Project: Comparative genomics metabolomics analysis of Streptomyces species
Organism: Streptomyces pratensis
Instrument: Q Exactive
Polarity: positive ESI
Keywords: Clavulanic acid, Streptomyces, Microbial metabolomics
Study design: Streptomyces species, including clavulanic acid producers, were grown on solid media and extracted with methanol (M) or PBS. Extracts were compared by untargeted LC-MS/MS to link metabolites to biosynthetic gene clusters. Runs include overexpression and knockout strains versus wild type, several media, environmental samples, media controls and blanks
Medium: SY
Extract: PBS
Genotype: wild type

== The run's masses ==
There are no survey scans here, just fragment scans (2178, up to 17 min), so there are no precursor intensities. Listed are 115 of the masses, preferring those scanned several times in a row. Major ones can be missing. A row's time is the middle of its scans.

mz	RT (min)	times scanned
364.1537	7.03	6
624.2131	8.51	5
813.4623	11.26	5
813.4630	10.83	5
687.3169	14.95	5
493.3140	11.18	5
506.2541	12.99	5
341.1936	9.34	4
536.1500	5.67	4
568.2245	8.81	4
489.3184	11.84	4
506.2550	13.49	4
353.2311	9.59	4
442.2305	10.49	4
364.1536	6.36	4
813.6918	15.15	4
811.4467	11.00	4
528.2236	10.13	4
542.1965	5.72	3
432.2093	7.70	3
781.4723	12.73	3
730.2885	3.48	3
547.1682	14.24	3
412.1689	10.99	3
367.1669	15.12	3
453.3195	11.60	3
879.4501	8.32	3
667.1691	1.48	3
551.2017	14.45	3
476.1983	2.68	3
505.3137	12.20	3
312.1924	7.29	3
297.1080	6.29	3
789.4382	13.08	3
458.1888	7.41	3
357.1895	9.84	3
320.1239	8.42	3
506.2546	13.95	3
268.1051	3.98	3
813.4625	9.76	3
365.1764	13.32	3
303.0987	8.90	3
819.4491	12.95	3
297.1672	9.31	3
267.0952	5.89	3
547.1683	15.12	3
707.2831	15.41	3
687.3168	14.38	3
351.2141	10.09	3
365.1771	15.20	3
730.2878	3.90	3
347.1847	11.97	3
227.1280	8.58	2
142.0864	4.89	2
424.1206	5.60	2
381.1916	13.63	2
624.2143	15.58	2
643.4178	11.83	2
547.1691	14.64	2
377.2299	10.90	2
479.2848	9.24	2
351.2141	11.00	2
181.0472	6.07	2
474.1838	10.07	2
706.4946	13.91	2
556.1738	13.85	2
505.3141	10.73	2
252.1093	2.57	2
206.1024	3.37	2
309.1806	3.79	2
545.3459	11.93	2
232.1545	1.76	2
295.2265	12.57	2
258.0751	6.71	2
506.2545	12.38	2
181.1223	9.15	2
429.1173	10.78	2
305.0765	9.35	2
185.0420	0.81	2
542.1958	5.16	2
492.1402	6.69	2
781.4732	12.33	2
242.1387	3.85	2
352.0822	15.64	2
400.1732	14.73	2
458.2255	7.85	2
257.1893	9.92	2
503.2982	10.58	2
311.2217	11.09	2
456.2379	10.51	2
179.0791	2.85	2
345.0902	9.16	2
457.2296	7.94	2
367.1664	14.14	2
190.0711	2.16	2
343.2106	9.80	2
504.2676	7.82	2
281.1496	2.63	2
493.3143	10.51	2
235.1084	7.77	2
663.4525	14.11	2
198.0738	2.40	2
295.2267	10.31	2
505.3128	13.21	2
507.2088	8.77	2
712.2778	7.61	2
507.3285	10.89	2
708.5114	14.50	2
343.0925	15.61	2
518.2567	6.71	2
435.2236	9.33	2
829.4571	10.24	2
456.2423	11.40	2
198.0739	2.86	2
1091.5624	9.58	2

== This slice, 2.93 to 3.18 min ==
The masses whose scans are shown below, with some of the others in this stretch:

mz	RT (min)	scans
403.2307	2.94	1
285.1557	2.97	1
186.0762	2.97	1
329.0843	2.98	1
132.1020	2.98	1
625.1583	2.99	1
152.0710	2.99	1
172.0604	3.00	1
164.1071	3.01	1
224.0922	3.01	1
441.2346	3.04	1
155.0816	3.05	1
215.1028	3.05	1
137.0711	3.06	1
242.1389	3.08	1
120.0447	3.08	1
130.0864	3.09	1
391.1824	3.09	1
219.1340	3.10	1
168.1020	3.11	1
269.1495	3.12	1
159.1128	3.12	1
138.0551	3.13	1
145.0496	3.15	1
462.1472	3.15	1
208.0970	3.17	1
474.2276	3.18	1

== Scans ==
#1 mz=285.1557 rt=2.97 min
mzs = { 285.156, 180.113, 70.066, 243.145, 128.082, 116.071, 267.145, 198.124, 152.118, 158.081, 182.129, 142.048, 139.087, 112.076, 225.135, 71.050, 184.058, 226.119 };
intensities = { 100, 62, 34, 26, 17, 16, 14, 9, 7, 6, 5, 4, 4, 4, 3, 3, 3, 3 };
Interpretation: Likely formula C12H20N4O4 ([M+H]+, ion C12H21N4O4+).
Possible structures for C12H20N4O4 [M+H]+ (probability):
CC(=O)NC(CCCN=C1NC(=O)C(C)N1C)C(=O)O (in silico): 0.13
something else: 0.87
Peak assignments:
70.066: C4H8N+
71.050: C4H7O+
112.076: C6H10NO+
116.071: C5H10NO2+
128.082: C5H10N3O+
139.087: C7H11N2O+
152.118: C8H14N3+
158.081: C7H12NO3+
180.113: C9H14N3O+
182.129: C9H16N3O+
198.124: C9H16N3O2+ (loss of C3H5NO2)
225.135: C10H17N4O2+ (loss of C2H4O2)
226.119: C10H16N3O3+ (loss of C2H5NO)
243.145: C10H19N4O3+ (loss of C2H2O)
267.145: C12H19N4O3+ (loss of H2O)
285.156: C12H21N4O4+ precursor

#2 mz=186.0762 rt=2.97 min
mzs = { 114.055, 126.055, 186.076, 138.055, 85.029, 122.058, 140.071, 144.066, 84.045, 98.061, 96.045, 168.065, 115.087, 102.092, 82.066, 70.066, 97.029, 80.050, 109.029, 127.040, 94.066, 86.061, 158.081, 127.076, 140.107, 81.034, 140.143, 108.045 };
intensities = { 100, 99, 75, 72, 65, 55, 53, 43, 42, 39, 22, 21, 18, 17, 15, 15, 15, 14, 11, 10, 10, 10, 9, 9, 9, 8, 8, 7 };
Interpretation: The ion is C8H12NO4+.
Peak assignments:
70.066: C4H8N+
80.050: C5H6N+
81.034: C5H5O+
82.066: C5H8N+
84.045: C4H6NO+
85.029: C4H5O2+
86.061: C4H8NO+
94.066: C6H8N+ (loss of C2H4O4)
96.045: C5H6NO+ (loss of C3H6O3)
97.029: C5H5O2+ (loss of C3H7NO2)
98.061: C5H8NO+ (loss of C3H4O3)
102.092: C5H12NO+ (loss of C3O3)
108.045: C6H6NO+ (loss of C2H6O3)
109.029: C6H5O2+ (loss of C2H7NO2)
114.055: C5H8NO2+ (loss of C3H4O2)
126.055: C6H8NO2+ (loss of C2H4O2)
127.040: C6H7O3+ (loss of C2H5NO)
127.076: C7H11O2+ (loss of CHNO2)
138.055: C7H8NO2+ (loss of CH4O2)
140.071: C7H10NO2+ (loss of CH2O2)
144.066: C6H10NO3+ (loss of C2H2O)
158.081: C7H12NO3+ (loss of CO)
168.065: C8H10NO3+ (loss of H2O)
186.076: C8H12NO4+ precursor

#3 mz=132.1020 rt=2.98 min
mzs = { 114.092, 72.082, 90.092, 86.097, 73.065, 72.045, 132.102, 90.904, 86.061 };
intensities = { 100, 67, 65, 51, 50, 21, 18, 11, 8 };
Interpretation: Likely formula C6H13NO2 ([M+H]+, ion C6H14NO2+).
Possible structures for C6H13NO2 [M+H]+ (probability):
N-(4-hydroxybutyl)acetamide, CC(=O)NCCCCO: 0.48
something else: 0.52
Peak assignments:
72.045: C3H6NO+ (loss of C3H8O)
72.082: C4H10N+ (loss of C2H4O2)
73.065: C4H9O+ (loss of C2H5NO)
86.061: C4H8NO+ (loss of C2H6O)
86.097: C5H12N+ (loss of CH2O2)
90.092: C4H12NO+ (loss of C2H2O)
114.092: C6H12NO+ (loss of H2O)
132.102: C6H14NO2+ precursor

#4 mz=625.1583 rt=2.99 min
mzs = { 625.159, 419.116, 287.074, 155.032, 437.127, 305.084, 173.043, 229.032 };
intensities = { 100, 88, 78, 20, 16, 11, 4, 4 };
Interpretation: Likely formula C22H34O19 ([M+Na]+, ion C22H34NaO19+).
Possible structures for C22H34O19 [M+Na]+ (probability):
Ribocitrin, O=C(O)CCC(CC(=O)O)(OC1OC(CO)C(OC2OC(CO)C(O)C2OC2OC(CO)C(O)C2O)C1O)C(=O)O: 0.46
O=C(O)CCC(CC(=O)O)(OC1OC(CO)C(OC2OC(CO)C(O)C2O)C1OC1OC(CO)C(O)C1O)C(=O)O: 0.18
something else: 0.36
Peak assignments:
155.032: C5H8NaO4+
173.043: C5H10NaO5+
229.032: C7H10NaO7+
287.074: C10H16NaO8+
305.084: C10H18NaO9+
419.116: C15H24NaO12+
437.127: C15H26NaO13+
625.159: C22H34NaO19+ precursor

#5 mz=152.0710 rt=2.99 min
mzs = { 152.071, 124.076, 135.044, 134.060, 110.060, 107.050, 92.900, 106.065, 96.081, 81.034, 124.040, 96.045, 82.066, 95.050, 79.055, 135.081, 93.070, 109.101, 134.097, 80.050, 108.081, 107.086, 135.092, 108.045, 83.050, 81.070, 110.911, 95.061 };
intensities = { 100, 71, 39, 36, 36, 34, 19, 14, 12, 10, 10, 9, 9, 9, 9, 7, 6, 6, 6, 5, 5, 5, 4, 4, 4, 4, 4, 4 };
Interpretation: The ion is C8H10NO2+.
Peak assignments:
79.055: C6H7+ (loss of C2H3NO2)
80.050: C5H6N+ (loss of C3H4O2)
81.034: C5H5O+ (loss of C3H5NO)
81.070: C6H9+ (loss of C2HNO2)
82.066: C5H8N+ (loss of C3H2O2)
83.050: C5H7O+ (loss of C3H3NO)
93.070: C7H9+ (loss of CHNO2)
95.050: C6H7O+ (loss of C2H3NO)
96.045: C5H6NO+ (loss of C3H4O)
96.081: C6H10N+ (loss of C2O2)
106.065: C7H8N+ (loss of CH2O2)
107.050: C7H7O+ (loss of CH3NO)
108.045: C6H6NO+ (loss of C2H4O)
108.081: C7H10N+ (loss of CO2)
110.060: C6H8NO+ (loss of C2H2O)
124.040: C6H6NO2+ (loss of C2H4)
124.076: C7H10NO+ (loss of CO)
134.060: C8H8NO+ (loss of H2O)
135.044: C8H7O2+ (loss of NH3)
152.071: C8H10NO2+ precursor

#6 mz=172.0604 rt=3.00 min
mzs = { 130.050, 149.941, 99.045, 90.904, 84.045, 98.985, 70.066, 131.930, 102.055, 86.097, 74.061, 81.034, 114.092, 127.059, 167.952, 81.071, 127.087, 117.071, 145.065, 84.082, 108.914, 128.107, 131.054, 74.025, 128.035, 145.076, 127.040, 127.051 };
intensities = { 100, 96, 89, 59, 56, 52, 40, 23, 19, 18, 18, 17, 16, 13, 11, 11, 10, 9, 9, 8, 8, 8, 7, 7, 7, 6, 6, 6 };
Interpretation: Likely formula C7H9NO4 ([M+H]+, ion C7H10NO4+).
Peak assignments:
70.066: C4H8N+
74.025: C2H4NO2+ (loss of C5H6O2)
74.061: C3H8NO+ (loss of C4H2O3)
81.034: C5H5O+ (loss of C2H5NO3)
81.071: C6H9+ (loss of CHNO4)
84.045: C4H6NO+ (loss of C3H4O3)
84.082: C5H10N+ (loss of C2O4)
99.045: C5H7O2+ (loss of C2H3NO2)
102.055: C4H8NO2+ (loss of C3H2O2)
127.040: C6H7O3+ (loss of CH3NO)
128.035: C5H6NO3+ (loss of C2H4O)
130.050: C5H8NO3+ (loss of C2H2O)

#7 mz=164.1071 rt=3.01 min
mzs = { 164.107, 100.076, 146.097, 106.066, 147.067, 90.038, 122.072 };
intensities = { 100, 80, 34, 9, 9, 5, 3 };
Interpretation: Likely formula C10H13NO ([M+H]+, ion C10H14NO+).
Peak assignments:
100.076: C5H10NO+ (loss of C5H4)
106.066: C7H8N+ (loss of C3H6O)
146.097: C10H12N+ (loss of H2O)
164.107: C10H14NO+ precursor

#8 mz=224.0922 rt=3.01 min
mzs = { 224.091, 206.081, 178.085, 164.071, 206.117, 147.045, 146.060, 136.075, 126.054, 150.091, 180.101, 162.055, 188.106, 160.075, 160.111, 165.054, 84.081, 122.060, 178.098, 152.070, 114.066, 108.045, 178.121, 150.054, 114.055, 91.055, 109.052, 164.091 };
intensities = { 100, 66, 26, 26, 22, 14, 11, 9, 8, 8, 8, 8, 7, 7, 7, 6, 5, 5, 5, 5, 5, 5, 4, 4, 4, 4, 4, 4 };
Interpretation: Ion formula probably C11H14NO4+.
Peak assignments:
84.081: C5H10N+
91.055: C7H7+
108.045: C6H6NO+
114.055: C5H8NO2+
122.060: C7H8NO+
126.054: C6H8NO2+ (loss of C5H6O2)
136.075: C8H10NO+ (loss of C3H4O3)
146.060: C9H8NO+ (loss of C2H6O3)
147.045: C9H7O2+ (loss of C2H7NO2)
150.091: C9H12NO+ (loss of C2H2O3)
152.070: C8H10NO2+ (loss of C3H4O2)
162.055: C9H8NO2+ (loss of C2H6O2)
164.071: C9H10NO2+ (loss of C2H4O2)
206.081: C11H12NO3+ (loss of H2O)
224.091: C11H14NO4+ precursor

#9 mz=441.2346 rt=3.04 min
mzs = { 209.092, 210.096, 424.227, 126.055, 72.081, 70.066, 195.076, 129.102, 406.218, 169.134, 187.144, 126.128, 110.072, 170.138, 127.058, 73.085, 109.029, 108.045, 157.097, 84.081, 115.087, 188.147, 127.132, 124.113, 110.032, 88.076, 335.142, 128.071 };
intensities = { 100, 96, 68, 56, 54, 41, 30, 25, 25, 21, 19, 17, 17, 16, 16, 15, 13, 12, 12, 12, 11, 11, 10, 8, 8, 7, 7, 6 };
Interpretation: Fragments with one fitting formula: 169.134 C9H17N2O+, 157.097 C7H13N2O2+, 129.102 C6H13N2O+, 128.071 C6H10NO2+, 126.128 C8H16N+, 126.055 C6H8NO2+, 124.113 C8H14N+, 115.087 C5H11N2O+, 110.072 C5H8N3+, 109.029 C6H5O2+, 108.045 C6H6NO+, 84.081 C5H10N+, 72.081 C4H10N+. Often a marker: 110.072 (histidine immonium); isomers are possible.

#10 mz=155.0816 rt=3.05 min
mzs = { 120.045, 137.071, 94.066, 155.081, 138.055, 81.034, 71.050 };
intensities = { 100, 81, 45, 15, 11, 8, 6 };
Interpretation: Likely formula C7H10N2O2 ([M+H]+, ion C7H11N2O2+).
Peak assignments:
71.050: C4H7O+ (loss of C3H4N2O)
81.034: C5H5O+ (loss of C2H6N2O)
94.066: C6H8N+ (loss of CH3NO2)
120.045: C7H6NO+ (loss of H2O + NH3)
137.071: C7H9N2O+ (loss of H2O)
138.055: C7H8NO2+ (loss of NH3)
155.081: C7H11N2O2+ precursor

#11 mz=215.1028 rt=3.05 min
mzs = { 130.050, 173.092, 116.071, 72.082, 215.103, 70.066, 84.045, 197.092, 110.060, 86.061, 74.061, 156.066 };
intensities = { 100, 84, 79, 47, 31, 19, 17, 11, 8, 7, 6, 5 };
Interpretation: The ion is C9H15N2O4+.
Peak assignments:
70.066: C4H8N+
72.082: C4H10N+
74.061: C3H8NO+
84.045: C4H6NO+
86.061: C4H8NO+
110.060: C6H8NO+
116.071: C5H10NO2+ (loss of C4H5NO2)
130.050: C5H8NO3+ (loss of C4H7NO)
156.066: C7H10NO3+ (loss of C2H5NO)
173.092: C7H13N2O3+ (loss of C2H2O)
197.092: C9H13N2O3+ (loss of H2O)
215.103: C9H15N2O4+ precursor

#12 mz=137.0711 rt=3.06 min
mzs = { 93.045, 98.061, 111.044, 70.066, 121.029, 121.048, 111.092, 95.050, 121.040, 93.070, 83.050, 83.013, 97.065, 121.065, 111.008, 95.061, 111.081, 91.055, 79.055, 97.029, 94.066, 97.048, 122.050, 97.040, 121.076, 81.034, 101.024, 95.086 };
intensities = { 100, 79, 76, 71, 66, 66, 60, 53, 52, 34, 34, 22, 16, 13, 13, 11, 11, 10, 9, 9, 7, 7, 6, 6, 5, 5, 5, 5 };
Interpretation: The ion is C7H9N2O+.
Peak assignments:
70.066: C4H8N+ (loss of C3HNO)
79.055: C6H7+ (loss of CH2N2O)
81.034: C5H5O+ (loss of C2H4N2)
83.050: C5H7O+ (loss of C2H2N2)
93.045: C5H5N2+ (loss of C2H4O)
94.066: C6H8N+ (loss of HNCO)
95.050: C6H7O+ (loss of CH2N2)
95.061: C5H7N2+ (loss of C2H2O)
97.040: C4H5N2O+ (loss of C3H4)
97.065: C6H9O+ (loss of CN2)
98.061: C5H8NO+ (loss of C2HN)
121.040: C6H5N2O+ (loss of CH4)

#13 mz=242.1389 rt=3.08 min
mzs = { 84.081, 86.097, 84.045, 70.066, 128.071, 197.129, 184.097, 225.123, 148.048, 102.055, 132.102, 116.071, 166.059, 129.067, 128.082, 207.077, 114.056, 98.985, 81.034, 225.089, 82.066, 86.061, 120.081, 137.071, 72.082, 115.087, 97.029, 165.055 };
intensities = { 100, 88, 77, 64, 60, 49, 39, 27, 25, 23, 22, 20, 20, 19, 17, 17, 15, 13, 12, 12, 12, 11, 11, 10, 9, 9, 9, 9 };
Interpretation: Likely formula C12H19NO4 ([M+H]+, ion C12H20NO4+).
Peak assignments:
70.066: C4H8N+
72.082: C4H10N+
81.034: C5H5O+
82.066: C5H8N+
84.045: C4H6NO+
84.081: C5H10N+
86.061: C4H8NO+
86.097: C5H12N+
97.029: C5H5O2+
102.055: C4H8NO2+
114.056: C5H8NO2+
116.071: C5H10NO2+
120.081: C8H10N+
128.071: C6H10NO2+
132.102: C6H14NO2+
165.055: C9H9O3+
184.097: C9H14NO3+ (loss of C3H6O)

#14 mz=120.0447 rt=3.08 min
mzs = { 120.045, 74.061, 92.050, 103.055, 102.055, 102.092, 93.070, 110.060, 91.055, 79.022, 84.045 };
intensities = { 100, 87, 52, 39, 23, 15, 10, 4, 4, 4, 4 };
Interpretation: Ion formula probably C7H6NO+. This ion alone may not settle the call.

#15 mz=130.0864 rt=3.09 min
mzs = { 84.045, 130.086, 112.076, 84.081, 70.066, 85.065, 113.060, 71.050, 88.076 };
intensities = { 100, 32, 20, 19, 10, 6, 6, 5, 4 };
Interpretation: The ion is C6H12NO2+.
Peak assignments:
70.066: C4H8N+ (loss of C2H4O2)
71.050: C4H7O+ (loss of C2H5NO)
84.045: C4H6NO+ (loss of C2H6O)
84.081: C5H10N+ (loss of CH2O2)
85.065: C5H9O+ (loss of CH3NO)
88.076: C4H10NO+ (loss of C2H2O)
112.076: C6H10NO+ (loss of H2O)
113.060: C6H9O2+ (loss of NH3)
130.086: C6H12NO2+ precursor

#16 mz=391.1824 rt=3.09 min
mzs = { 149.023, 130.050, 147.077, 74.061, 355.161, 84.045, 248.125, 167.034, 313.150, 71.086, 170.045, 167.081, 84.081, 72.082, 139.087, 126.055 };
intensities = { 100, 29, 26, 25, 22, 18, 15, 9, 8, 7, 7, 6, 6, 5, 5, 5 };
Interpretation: Likely formula C15H26N4O8 ([M+H]+, ion C15H27N4O8+).
Peak assignments:
71.086: C5H11+
72.082: C4H10N+
74.061: C3H8NO+
84.045: C4H6NO+
84.081: C5H10N+
126.055: C6H8NO2+
130.050: C5H8NO3+
139.087: C7H11N2O+
147.077: C5H11N2O3+
149.023: C8H5O3+
167.034: C8H7O4+
167.081: C8H11N2O2+
170.045: C7H8NO4+
248.125: C9H18N3O5+
313.150: C13H21N4O5+ (loss of C2H6O3)
355.161: C15H23N4O6+ (loss of 2 H2O)

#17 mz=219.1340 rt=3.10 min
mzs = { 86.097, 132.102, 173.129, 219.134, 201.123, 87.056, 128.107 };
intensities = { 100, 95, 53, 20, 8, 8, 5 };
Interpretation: Likely formula C9H18N2O4 ([M+H]+, ion C9H19N2O4+).
Peak assignments:
86.097: C5H12N+
87.056: C3H7N2O+
128.107: C7H14NO+ (loss of C2H5NO3)
132.102: C6H14NO2+ (loss of C3H5NO2)
173.129: C8H17N2O2+ (loss of CH2O2)
201.123: C9H17N2O3+ (loss of H2O)
219.134: C9H19N2O4+ precursor

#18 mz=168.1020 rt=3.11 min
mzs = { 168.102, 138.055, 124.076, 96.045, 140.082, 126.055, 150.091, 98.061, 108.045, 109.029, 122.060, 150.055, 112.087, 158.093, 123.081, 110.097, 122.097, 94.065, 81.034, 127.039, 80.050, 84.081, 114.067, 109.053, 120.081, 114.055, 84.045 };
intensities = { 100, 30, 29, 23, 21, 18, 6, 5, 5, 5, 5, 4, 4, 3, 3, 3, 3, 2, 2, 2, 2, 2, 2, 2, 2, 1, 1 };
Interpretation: The ion is C9H14NO2+.
Peak assignments:
80.050: C5H6N+ (loss of C4H8O2)
81.034: C5H5O+ (loss of C4H9NO)
84.045: C4H6NO+ (loss of C5H8O)
84.081: C5H10N+ (loss of C4H4O2)
94.065: C6H8N+ (loss of C3H6O2)
96.045: C5H6NO+ (loss of C4H8O)
98.061: C5H8NO+ (loss of C4H6O)
108.045: C6H6NO+ (loss of C3H8O)
109.029: C6H5O2+ (loss of C3H9N)
110.097: C7H12N+ (loss of C2H2O2)
114.055: C5H8NO2+ (loss of C4H6)
120.081: C8H10N+ (loss of CH4O2)
122.060: C7H8NO+ (loss of C2H6O)
122.097: C8H12N+ (loss of CH2O2)
123.081: C8H11O+ (loss of CH3NO)
124.076: C7H10NO+ (loss of C2H4O)
126.055: C6H8NO2+ (loss of C3H6)
138.055: C7H8NO2+ (loss of C2H6)
150.091: C9H12NO+ (loss of H2O)
168.102: C9H14NO2+ precursor

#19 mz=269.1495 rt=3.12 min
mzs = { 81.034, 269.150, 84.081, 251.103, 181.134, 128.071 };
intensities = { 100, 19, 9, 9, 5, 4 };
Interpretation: [M+H]+ of C13H20N2O4; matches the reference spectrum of C(CCCC(NC(C)=O)C(=O)O)NCc1ccco1.
Peak assignments:
81.034: C5H5O+
84.081: C5H10N+
128.071: C6H10NO2+
181.134: C10H17N2O+ (loss of C3H4O3)
269.150: C13H21N2O4+ precursor

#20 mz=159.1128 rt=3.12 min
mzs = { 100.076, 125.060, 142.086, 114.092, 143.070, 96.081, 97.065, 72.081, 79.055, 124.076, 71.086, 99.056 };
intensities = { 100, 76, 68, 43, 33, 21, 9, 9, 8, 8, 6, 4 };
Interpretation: Likely formula C7H14N2O2 ([M+H]+, ion C7H15N2O2+).
Possible structures for C7H14N2O2 [M+H]+ (probability):
heptanediamide, NC(=O)CCCCCC(N)=O: 0.44
something else: 0.56
Peak assignments:
71.086: C5H11+ (loss of C2H4N2O2)
72.081: C4H10N+ (loss of C3H5NO2)
79.055: C6H7+
96.081: C6H10N+ (loss of CH5NO2)
97.065: C6H9O+ (loss of CH6N2O)
99.056: C4H7N2O+ (loss of C3H8O)
100.076: C5H10NO+ (loss of C2H5NO)
114.092: C6H12NO+ (loss of CH3NO)
124.076: C7H10NO+ (loss of H2O + NH3)
142.086: C7H12NO2+ (loss of NH3)

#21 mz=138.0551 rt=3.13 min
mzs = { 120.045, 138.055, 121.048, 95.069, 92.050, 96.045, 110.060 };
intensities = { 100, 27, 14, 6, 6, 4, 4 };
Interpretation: The ion is C7H8NO2+.
Peak assignments:
92.050: C6H6N+ (loss of CH2O2)
96.045: C5H6NO+ (loss of C2H2O)
110.060: C6H8NO+ (loss of CO)
120.045: C7H6NO+ (loss of H2O)
138.055: C7H8NO2+ precursor

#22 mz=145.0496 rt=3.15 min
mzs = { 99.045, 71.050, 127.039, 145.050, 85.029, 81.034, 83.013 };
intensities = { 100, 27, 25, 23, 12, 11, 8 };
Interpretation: The ion is C6H9O4+.
Peak assignments:
71.050: C4H7O+ (loss of C2H2O3)
81.034: C5H5O+ (loss of CH2O2 + H2O)
83.013: C4H3O2+ (loss of C2H6O2)
85.029: C4H5O2+ (loss of C2H4O2)
99.045: C5H7O2+ (loss of CH2O2)
127.039: C6H7O3+ (loss of H2O)
145.050: C6H9O4+ precursor

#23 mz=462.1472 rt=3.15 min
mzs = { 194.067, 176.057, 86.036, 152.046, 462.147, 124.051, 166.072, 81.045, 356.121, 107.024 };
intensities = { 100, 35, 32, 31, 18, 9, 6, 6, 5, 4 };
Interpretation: Fragments with one fitting formula: 166.072 C6H8N5O+, 152.046 C6H6N3O2+, 124.051 C5H6N3O+, 81.045 C4H5N2+.

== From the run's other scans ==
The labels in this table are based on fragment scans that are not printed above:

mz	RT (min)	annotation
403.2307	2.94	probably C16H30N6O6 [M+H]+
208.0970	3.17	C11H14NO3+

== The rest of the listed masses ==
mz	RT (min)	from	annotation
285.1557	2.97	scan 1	probably C12H20N4O4 [M+H]+
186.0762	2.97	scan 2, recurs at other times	C8H12NO4+ (perhaps background, or a peak's tail)
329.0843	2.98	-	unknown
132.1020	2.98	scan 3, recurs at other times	probably C6H13NO2 [M+H]+ (perhaps background, or a peak's tail)
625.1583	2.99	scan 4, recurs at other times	probably C22H34O19 [M+Na]+ (perhaps background, or a peak's tail)
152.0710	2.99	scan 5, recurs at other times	C8H10NO2+ (perhaps background, or a peak's tail)
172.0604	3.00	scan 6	probably C7H9NO4 [M+H]+
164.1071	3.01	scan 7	probably C10H13NO [M+H]+
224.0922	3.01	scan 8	tentatively C11H14NO4+
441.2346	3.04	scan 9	unknown
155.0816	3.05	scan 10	probably C7H10N2O2 [M+H]+
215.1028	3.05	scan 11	C9H15N2O4+
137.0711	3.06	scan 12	C7H9N2O+
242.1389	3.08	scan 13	probably C12H19NO4 [M+H]+
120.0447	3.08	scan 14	tentatively C7H6NO+
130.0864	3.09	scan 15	C6H12NO2+
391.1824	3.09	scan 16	probably C15H26N4O8 [M+H]+
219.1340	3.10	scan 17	probably C9H18N2O4 [M+H]+
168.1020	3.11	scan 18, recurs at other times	C9H14NO2+ (perhaps background, or a peak's tail)
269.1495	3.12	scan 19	putatively CC(=O)NC(CCCCNCc1ccco1)C(=O)O, C13H20N2O4 [M+H]+
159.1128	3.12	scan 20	probably C7H14N2O2 [M+H]+
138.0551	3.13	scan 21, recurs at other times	C7H8NO2+ (perhaps background, or a peak's tail)
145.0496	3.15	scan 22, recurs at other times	C6H9O4+ (perhaps background, or a peak's tail)
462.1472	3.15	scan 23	unknown
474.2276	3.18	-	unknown